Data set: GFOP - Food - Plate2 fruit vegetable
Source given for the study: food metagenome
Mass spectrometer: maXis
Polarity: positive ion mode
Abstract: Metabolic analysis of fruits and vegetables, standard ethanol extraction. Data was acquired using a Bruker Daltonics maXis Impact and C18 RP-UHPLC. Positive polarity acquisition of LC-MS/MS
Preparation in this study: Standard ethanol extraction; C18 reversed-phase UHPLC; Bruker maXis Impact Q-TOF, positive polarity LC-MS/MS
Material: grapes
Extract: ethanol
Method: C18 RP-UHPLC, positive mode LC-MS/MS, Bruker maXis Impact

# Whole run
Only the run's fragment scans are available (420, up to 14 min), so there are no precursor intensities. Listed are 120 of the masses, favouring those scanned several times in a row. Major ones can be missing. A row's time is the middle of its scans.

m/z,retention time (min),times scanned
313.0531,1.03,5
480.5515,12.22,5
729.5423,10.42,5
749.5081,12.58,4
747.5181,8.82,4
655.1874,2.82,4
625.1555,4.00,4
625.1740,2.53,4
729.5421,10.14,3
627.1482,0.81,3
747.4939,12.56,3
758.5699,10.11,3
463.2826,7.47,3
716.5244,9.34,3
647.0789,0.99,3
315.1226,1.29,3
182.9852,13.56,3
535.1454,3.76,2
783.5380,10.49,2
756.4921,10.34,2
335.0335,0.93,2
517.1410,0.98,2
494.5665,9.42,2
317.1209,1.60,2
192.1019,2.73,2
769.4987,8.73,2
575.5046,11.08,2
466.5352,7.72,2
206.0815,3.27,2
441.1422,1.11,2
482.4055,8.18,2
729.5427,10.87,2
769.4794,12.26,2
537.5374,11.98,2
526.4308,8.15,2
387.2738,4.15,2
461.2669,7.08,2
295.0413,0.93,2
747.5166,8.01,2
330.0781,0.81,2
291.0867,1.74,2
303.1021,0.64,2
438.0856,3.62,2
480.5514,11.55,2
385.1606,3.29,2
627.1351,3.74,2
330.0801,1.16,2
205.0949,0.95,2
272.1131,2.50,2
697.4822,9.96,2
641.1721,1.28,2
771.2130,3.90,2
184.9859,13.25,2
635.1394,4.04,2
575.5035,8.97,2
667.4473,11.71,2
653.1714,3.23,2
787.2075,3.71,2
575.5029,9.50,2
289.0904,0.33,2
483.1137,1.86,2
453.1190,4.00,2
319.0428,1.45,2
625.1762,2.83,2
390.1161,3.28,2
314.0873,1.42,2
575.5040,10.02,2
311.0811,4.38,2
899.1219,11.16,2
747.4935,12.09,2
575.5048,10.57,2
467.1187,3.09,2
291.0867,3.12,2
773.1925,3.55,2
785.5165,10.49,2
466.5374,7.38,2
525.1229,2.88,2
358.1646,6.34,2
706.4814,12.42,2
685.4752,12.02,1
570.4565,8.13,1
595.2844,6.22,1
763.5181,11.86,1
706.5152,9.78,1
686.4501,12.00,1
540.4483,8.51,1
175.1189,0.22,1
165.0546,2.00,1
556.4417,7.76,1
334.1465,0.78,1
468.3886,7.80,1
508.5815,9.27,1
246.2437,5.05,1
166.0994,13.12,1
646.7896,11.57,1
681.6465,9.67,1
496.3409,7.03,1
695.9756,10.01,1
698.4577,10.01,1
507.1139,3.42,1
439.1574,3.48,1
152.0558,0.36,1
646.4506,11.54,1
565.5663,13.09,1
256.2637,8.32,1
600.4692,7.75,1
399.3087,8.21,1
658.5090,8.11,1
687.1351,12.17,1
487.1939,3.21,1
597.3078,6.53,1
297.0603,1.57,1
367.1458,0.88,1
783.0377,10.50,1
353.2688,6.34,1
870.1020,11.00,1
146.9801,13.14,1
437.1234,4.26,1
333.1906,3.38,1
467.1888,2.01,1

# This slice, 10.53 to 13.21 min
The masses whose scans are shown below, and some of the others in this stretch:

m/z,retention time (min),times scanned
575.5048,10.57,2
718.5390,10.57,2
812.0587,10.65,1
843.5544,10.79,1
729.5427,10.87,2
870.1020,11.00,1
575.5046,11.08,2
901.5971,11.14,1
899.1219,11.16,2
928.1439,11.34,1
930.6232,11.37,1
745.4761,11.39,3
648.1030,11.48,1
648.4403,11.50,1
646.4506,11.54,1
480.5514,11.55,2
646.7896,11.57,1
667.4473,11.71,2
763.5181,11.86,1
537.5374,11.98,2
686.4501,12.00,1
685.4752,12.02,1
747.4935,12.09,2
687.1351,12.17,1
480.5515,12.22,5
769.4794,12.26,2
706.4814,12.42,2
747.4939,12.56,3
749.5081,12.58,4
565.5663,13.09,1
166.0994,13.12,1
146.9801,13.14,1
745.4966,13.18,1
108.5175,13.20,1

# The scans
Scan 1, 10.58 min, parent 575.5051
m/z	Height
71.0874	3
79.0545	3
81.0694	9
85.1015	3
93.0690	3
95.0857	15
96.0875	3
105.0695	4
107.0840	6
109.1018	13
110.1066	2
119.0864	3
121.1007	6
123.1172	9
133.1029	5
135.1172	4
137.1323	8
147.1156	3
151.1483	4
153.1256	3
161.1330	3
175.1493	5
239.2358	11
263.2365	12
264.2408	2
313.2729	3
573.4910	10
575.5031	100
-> Ion C37H67O4+, likely [M+H-H2O]+ of C37H68O5; structure open. (p = 0.90). Class: Glycerolipids.
Peak assignments:
  m/z 575.5031 C37H67O4+ (precursor)
  m/z 313.2729 C19H37O3+
  m/z 263.2365 C18H31O+
  m/z 239.2358 C16H31O+
  m/z 161.1330 C12H17+
  m/z 151.1483 C11H19+
  m/z 147.1156 C11H15+
  m/z 137.1323 C10H17+
  m/z 135.1172 C10H15+
  m/z 123.1172 C9H15+
  m/z 121.1007 C9H13+
  m/z 119.0864 C9H11+
  m/z 109.1018 C8H13+
  m/z 105.0695 C8H9+
  m/z 95.0857 C7H11+
  m/z 93.0690 C7H9+
  m/z 85.1015 C6H13+
  m/z 81.0694 C6H9+
  m/z 79.0545 C6H7+

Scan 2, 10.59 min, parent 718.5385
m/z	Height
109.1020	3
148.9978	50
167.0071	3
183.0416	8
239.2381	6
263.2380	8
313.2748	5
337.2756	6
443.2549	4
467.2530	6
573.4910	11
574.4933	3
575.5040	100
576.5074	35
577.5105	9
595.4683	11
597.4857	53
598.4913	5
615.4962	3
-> Composition C39H77NO8P+; not identified further. (p = 0.93). Class: Glycerophospholipids.
Peak assignments:
  m/z 597.4857 C32H70O7P+
  m/z 595.4683 C32H68O7P+
  m/z 575.5040 C37H67O4+
  m/z 573.4910 C37H65O4+
  m/z 313.2748 C19H37O3+
  m/z 263.2380 C18H31O+
  m/z 239.2381 C16H31O+
  m/z 183.0416 C5H12O5P+

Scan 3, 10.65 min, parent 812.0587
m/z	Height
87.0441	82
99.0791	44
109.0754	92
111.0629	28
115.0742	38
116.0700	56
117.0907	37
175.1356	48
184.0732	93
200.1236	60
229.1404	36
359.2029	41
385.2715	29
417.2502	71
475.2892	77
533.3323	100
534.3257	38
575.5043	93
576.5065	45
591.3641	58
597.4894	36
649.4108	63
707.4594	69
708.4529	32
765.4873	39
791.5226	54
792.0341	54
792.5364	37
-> Fragments with one fitting formula: 116.0700 C5H10NO2+, 109.0754 C6H9N2+, 87.0441 C4H7O2+.

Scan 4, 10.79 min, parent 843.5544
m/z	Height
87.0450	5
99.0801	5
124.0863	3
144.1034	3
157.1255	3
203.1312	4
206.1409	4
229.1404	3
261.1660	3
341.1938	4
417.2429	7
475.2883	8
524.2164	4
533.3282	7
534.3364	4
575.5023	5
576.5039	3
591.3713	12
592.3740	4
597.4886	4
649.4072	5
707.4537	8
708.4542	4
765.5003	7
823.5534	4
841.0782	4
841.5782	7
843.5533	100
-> Fragments with one fitting formula: 124.0863 C6H10N3+, 87.0450 C4H7O2+.

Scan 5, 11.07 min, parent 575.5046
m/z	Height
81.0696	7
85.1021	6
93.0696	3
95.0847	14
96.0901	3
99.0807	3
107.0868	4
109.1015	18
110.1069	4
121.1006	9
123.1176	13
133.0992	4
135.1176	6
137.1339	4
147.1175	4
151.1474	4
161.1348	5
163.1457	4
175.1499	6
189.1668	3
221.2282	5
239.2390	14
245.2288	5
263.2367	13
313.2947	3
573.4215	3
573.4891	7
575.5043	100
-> Ion C37H67O4+, likely [M+H-H2O]+ of C37H68O5; structure open. (p = 0.90). Class: Glycerolipids.
Peak assignments:
  m/z 575.5043 C37H67O4+ (precursor)
  m/z 263.2367 C18H31O+
  m/z 151.1474 C11H19+
  m/z 147.1175 C11H15+
  m/z 135.1176 C10H15+
  m/z 123.1176 C9H15+
  m/z 121.1006 C9H13+
  m/z 109.1015 C8H13+
  m/z 99.0807 C6H11O+
  m/z 95.0847 C7H11+
  m/z 93.0696 C7H9+
  m/z 85.1021 C6H13+
  m/z 81.0696 C6H9+

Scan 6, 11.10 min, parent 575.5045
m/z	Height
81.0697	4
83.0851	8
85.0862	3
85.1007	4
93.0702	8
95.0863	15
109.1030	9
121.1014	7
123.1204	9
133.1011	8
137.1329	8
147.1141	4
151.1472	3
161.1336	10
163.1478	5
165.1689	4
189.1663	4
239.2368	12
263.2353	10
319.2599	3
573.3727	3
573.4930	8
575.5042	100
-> Best ion formula, uncertain: C37H67O4+. (p = 0.56).
Peak assignments:
  m/z 575.5042 C37H67O4+ (precursor)
  m/z 263.2353 C18H31O+
  m/z 239.2368 C16H31O+
  m/z 163.1478 C12H19+
  m/z 151.1472 C11H19+
  m/z 137.1329 C10H17+
  m/z 133.1011 C10H13+
  m/z 121.1014 C9H13+
  m/z 95.0863 C7H11+
  m/z 93.0702 C7H9+
  m/z 85.1007 C6H13+
  m/z 83.0851 C6H11+
  m/z 81.0697 C6H9+

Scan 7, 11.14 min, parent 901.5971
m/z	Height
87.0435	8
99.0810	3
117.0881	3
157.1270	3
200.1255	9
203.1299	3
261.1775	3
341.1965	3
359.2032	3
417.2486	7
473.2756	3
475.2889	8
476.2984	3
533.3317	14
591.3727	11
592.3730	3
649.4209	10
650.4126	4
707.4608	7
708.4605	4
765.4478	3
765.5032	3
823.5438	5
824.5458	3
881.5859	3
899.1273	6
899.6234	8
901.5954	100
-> Neutral losses: HF to 881.5859. Fragments with one fitting formula: 99.0810 C6H11O+, 87.0435 C4H7O2+.

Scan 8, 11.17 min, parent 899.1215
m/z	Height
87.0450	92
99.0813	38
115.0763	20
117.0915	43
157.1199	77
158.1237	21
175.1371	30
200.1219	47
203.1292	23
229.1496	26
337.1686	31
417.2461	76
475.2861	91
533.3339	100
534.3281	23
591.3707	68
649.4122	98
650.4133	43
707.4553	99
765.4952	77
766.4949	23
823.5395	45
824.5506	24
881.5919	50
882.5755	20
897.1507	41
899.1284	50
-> Fragments with one fitting formula: 117.0915 C6H13O2+, 115.0763 C6H11O2+, 99.0813 C6H11O+, 87.0450 C4H7O2+.

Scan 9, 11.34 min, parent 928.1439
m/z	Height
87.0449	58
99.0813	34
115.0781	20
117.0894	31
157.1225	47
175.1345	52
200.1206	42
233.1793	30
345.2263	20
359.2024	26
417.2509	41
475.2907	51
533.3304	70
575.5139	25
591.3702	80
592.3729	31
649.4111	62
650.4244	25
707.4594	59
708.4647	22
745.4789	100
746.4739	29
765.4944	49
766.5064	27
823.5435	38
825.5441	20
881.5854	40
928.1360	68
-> Fragments with one fitting formula: 99.0813 C6H11O+, 87.0449 C4H7O2+.

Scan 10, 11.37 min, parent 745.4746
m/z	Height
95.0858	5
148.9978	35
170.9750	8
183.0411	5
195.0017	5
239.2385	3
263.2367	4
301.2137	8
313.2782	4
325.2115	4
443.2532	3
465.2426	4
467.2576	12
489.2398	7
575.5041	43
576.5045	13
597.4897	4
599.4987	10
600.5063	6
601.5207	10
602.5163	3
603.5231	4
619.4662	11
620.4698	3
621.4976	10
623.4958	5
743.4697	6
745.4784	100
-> Ion C41H71NaO8P+, likely [M+Na]+ of C41H71O8P; structure open. This ion alone may not settle the call. (p = 0.77).
Peak assignments:
  m/z 745.4784 C41H71NaO8P+ (precursor)
  m/z 597.4897 C39H65O4+
  m/z 489.2398 C25H39NaO6P+
  m/z 467.2576 C25H40O6P+
  m/z 301.2137 C18H30NaO2+
  m/z 263.2367 C18H31O+
  m/z 239.2385 C16H31O+
  m/z 195.0017 C3H9NaO6P+
  m/z 148.9978 C2H7NaO4P+
  m/z 95.0858 C7H11+

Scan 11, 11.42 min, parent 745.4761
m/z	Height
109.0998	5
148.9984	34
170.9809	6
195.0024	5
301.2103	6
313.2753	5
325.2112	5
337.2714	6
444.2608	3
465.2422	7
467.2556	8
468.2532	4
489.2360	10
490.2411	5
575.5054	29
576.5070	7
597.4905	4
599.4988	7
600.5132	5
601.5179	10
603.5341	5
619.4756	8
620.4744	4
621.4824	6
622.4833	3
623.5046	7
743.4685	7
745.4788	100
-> Ion C41H71NaO8P+, likely [M+Na]+ of C41H71O8P; structure open. This ion alone may not settle the call. (p = 0.79).
Peak assignments:
  m/z 745.4788 C41H71NaO8P+ (precursor)
  m/z 623.5046 C39H68NaO4+
  m/z 621.4824 C39H66NaO4+
  m/z 603.5341 C39H71O4+
  m/z 600.5132 C39H68O4+•
  m/z 597.4905 C39H65O4+
  m/z 575.5054 C37H67O4+
  m/z 489.2360 C25H39NaO6P+
  m/z 313.2753 C19H37O3+
  m/z 195.0024 C3H9NaO6P+
  m/z 170.9809 C4H5NaO4P+
  m/z 148.9984 C2H7NaO4P+

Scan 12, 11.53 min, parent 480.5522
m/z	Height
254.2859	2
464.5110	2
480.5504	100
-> Composition C33H70N+; not identified further. This scan alone may not settle the call.

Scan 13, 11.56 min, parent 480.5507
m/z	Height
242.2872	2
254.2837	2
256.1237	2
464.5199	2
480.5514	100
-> Composition C33H70N+; not identified further. (p = 0.97). Class: Organonitrogen compounds.
Peak assignments:
  m/z 480.5514 C33H70N+ (precursor)
  m/z 464.5199 C32H66N+ (CH4 lost)
  m/z 254.2837 C17H36N+

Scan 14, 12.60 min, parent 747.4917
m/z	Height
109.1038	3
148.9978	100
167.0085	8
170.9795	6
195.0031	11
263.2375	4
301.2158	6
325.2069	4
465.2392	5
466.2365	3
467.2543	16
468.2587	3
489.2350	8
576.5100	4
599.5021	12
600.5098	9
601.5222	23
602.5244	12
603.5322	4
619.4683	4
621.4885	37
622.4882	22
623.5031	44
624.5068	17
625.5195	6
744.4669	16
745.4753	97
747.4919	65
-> Ion C41H73NaO8P+, likely [M+Na]+ of C41H73O8P; structure open. (p = 0.93). Class: Glycerophospholipids.
Peak assignments:
  m/z 747.4919 C41H73NaO8P+ (precursor)
  m/z 625.5195 C39H70NaO4+
  m/z 623.5031 C39H68NaO4+
  m/z 601.5222 C39H69O4+
  m/z 489.2350 C25H39NaO6P+
  m/z 263.2375 C18H31O+
  m/z 195.0031 C3H9NaO6P+
  m/z 167.0085 C2H9NaO5P+
  m/z 148.9978 C2H7NaO4P+

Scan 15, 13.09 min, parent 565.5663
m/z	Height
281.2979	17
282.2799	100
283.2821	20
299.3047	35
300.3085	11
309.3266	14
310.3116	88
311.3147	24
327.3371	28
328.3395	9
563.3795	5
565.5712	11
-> Ion C36H73N2O2+, likely [M+H]+ of C36H72N2O2; structure open. (p = 0.99). Class: Fatty Acyls.
Structure candidates for C36H72N2O2 [M+H]+, most likely first:
  N-[2-(hexadecanoylamino)ethyl]octadecanamide, CCCCCCCCCCCCCCCCCC(=O)NCCNC(=O)CCCCCCCCCCCCCCC, p=0.61
  none of these, p=0.39
Peak assignments:
  m/z 565.5712 C36H73N2O2+ (precursor)
  m/z 327.3371 C20H43N2O+
  m/z 310.3116 C20H40NO+
  m/z 309.3266 C20H41N2+
  m/z 299.3047 C18H39N2O+
  m/z 282.2799 C18H36NO+

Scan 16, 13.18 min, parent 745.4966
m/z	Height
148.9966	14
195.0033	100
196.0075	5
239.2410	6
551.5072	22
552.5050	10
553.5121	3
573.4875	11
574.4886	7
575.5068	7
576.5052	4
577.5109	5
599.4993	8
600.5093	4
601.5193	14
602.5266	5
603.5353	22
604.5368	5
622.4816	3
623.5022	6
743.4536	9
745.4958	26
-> Ion C38H75NaO10P+, likely [M+Na]+ of C38H75O10P; structure open. (p = 0.94). Class: Glycerophospholipids.
Peak assignments:
  m/z 745.4958 C38H75NaO10P+ (precursor)
  m/z 623.5022 C34H72O7P+
  m/z 603.5353 C37H72NaO4+
  m/z 601.5193 C37H70NaO4+
  m/z 575.5068 C37H67O4+
  m/z 195.0033 C3H9NaO6P+
  m/z 148.9966 C2H7NaO4P+

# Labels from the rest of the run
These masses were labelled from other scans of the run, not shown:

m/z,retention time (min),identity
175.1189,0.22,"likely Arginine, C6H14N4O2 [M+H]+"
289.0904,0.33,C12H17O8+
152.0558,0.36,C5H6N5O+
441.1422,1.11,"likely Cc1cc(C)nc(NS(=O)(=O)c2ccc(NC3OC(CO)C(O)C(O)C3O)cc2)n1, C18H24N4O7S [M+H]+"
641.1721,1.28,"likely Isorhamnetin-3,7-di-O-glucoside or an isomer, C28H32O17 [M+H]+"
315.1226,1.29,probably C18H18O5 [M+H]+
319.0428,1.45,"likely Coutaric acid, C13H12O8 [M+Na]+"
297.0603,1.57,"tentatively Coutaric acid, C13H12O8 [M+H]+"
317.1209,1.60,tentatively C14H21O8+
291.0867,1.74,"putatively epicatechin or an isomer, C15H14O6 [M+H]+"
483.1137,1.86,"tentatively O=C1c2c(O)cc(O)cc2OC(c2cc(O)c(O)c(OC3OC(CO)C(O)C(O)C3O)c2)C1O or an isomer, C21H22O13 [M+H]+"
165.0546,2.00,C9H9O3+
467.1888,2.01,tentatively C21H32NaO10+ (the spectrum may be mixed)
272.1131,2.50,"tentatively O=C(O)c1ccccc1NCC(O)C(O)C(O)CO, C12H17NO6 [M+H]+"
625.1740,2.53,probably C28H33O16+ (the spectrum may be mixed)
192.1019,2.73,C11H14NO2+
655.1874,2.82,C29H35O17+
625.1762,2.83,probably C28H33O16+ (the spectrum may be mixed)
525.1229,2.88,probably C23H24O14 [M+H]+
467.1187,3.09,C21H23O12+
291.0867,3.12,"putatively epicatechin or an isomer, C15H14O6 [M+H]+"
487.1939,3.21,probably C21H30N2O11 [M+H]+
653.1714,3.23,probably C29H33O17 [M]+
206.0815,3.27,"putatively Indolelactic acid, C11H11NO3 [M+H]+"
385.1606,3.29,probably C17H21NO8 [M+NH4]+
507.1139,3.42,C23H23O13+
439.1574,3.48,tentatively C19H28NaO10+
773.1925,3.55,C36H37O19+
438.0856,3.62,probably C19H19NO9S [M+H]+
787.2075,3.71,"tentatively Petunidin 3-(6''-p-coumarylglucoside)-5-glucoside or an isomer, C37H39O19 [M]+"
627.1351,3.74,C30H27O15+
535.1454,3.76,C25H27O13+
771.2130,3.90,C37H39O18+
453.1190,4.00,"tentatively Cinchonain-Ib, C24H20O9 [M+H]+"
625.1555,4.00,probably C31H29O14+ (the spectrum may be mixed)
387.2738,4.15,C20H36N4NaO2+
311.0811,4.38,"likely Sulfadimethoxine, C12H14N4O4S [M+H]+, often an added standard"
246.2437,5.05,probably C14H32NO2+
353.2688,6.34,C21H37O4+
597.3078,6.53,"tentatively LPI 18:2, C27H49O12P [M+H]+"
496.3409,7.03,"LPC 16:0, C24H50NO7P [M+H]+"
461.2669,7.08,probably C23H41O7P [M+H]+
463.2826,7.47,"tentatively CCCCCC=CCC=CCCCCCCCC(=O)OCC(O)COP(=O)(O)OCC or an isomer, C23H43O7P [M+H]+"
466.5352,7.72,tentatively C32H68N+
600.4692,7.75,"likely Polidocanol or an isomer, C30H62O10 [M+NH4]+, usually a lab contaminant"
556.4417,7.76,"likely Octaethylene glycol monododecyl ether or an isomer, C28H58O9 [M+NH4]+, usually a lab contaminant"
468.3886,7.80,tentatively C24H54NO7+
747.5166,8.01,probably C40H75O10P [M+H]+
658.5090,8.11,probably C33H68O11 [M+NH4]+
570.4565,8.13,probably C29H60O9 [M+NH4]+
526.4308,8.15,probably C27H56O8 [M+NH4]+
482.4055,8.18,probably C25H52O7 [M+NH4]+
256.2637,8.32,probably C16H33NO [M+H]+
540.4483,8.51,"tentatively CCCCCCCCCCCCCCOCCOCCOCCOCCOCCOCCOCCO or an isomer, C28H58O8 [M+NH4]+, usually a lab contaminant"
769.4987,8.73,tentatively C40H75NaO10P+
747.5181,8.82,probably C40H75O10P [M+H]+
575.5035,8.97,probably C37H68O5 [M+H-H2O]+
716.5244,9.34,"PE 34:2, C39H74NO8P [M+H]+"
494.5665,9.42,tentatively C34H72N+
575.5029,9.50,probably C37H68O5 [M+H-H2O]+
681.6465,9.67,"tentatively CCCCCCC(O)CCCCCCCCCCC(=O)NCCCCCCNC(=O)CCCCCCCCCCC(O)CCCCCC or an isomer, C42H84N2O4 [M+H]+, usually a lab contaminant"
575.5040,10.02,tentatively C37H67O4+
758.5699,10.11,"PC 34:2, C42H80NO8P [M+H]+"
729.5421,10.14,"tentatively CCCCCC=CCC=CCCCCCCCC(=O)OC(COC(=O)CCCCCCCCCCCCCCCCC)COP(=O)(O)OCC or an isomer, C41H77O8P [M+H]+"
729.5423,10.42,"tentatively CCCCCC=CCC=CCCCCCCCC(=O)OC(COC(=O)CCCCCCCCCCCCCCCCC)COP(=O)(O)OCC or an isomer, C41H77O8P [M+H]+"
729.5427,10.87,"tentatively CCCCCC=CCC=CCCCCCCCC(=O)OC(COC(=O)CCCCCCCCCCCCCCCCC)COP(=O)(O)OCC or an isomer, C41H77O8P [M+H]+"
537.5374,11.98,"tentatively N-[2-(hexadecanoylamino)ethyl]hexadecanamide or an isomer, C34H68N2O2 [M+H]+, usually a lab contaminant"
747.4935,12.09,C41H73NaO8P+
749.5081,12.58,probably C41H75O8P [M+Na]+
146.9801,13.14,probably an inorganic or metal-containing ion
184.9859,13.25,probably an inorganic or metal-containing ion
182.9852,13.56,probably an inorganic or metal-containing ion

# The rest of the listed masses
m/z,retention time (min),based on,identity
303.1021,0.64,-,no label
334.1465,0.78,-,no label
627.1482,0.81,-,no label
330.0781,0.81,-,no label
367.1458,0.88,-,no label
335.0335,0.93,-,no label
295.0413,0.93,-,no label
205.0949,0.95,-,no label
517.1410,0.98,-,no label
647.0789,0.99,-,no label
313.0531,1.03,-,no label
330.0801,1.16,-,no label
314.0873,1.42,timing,probably [M+NH4]+ of the molecule that gives 319.0428 (likely Coutaric acid)
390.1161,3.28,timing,probably [M+Na]+ of the molecule that gives 385.1606 (C17H21NO8)
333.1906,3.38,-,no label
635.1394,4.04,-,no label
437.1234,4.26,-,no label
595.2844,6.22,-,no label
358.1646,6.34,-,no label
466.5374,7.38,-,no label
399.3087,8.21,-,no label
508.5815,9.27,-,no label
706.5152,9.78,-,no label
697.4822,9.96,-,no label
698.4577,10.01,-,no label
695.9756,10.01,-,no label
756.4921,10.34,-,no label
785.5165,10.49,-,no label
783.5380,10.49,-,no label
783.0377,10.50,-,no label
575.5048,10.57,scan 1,probably C37H68O5 [M+H-H2O]+
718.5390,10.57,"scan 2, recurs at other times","C39H77NO8P+ (perhaps background, or a peak's tail)"
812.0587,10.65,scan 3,no label
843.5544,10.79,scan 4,no label
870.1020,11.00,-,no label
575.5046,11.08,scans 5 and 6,probably C37H68O5 [M+H-H2O]+
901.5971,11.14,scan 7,no label
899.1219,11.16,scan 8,no label
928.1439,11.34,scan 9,no label
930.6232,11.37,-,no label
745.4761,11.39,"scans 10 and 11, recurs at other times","probably C41H71O8P [M+Na]+ (perhaps background, or a peak's tail)"
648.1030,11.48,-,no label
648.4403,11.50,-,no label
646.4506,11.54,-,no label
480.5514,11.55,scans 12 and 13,probably C33H70N+
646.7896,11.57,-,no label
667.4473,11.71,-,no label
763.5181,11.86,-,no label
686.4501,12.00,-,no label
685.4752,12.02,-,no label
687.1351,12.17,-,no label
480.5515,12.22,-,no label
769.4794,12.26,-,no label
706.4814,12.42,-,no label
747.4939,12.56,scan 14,probably C41H73O8P [M+Na]+
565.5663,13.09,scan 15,probably C36H72N2O2 [M+H]+
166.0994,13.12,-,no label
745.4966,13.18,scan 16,probably C38H75O10P [M+Na]+
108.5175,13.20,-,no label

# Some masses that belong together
- At 1.45 min, 2 masses probably come from one molecule, likely Coutaric acid (C13H12O8): 319.0428 [M+Na]+ and 314.0873 [M+NH4]+.
- At 3.29 min, 2 masses probably come from one molecule, C17H21NO8: 385.1606 [M+NH4]+ and 390.1161 [M+Na]+.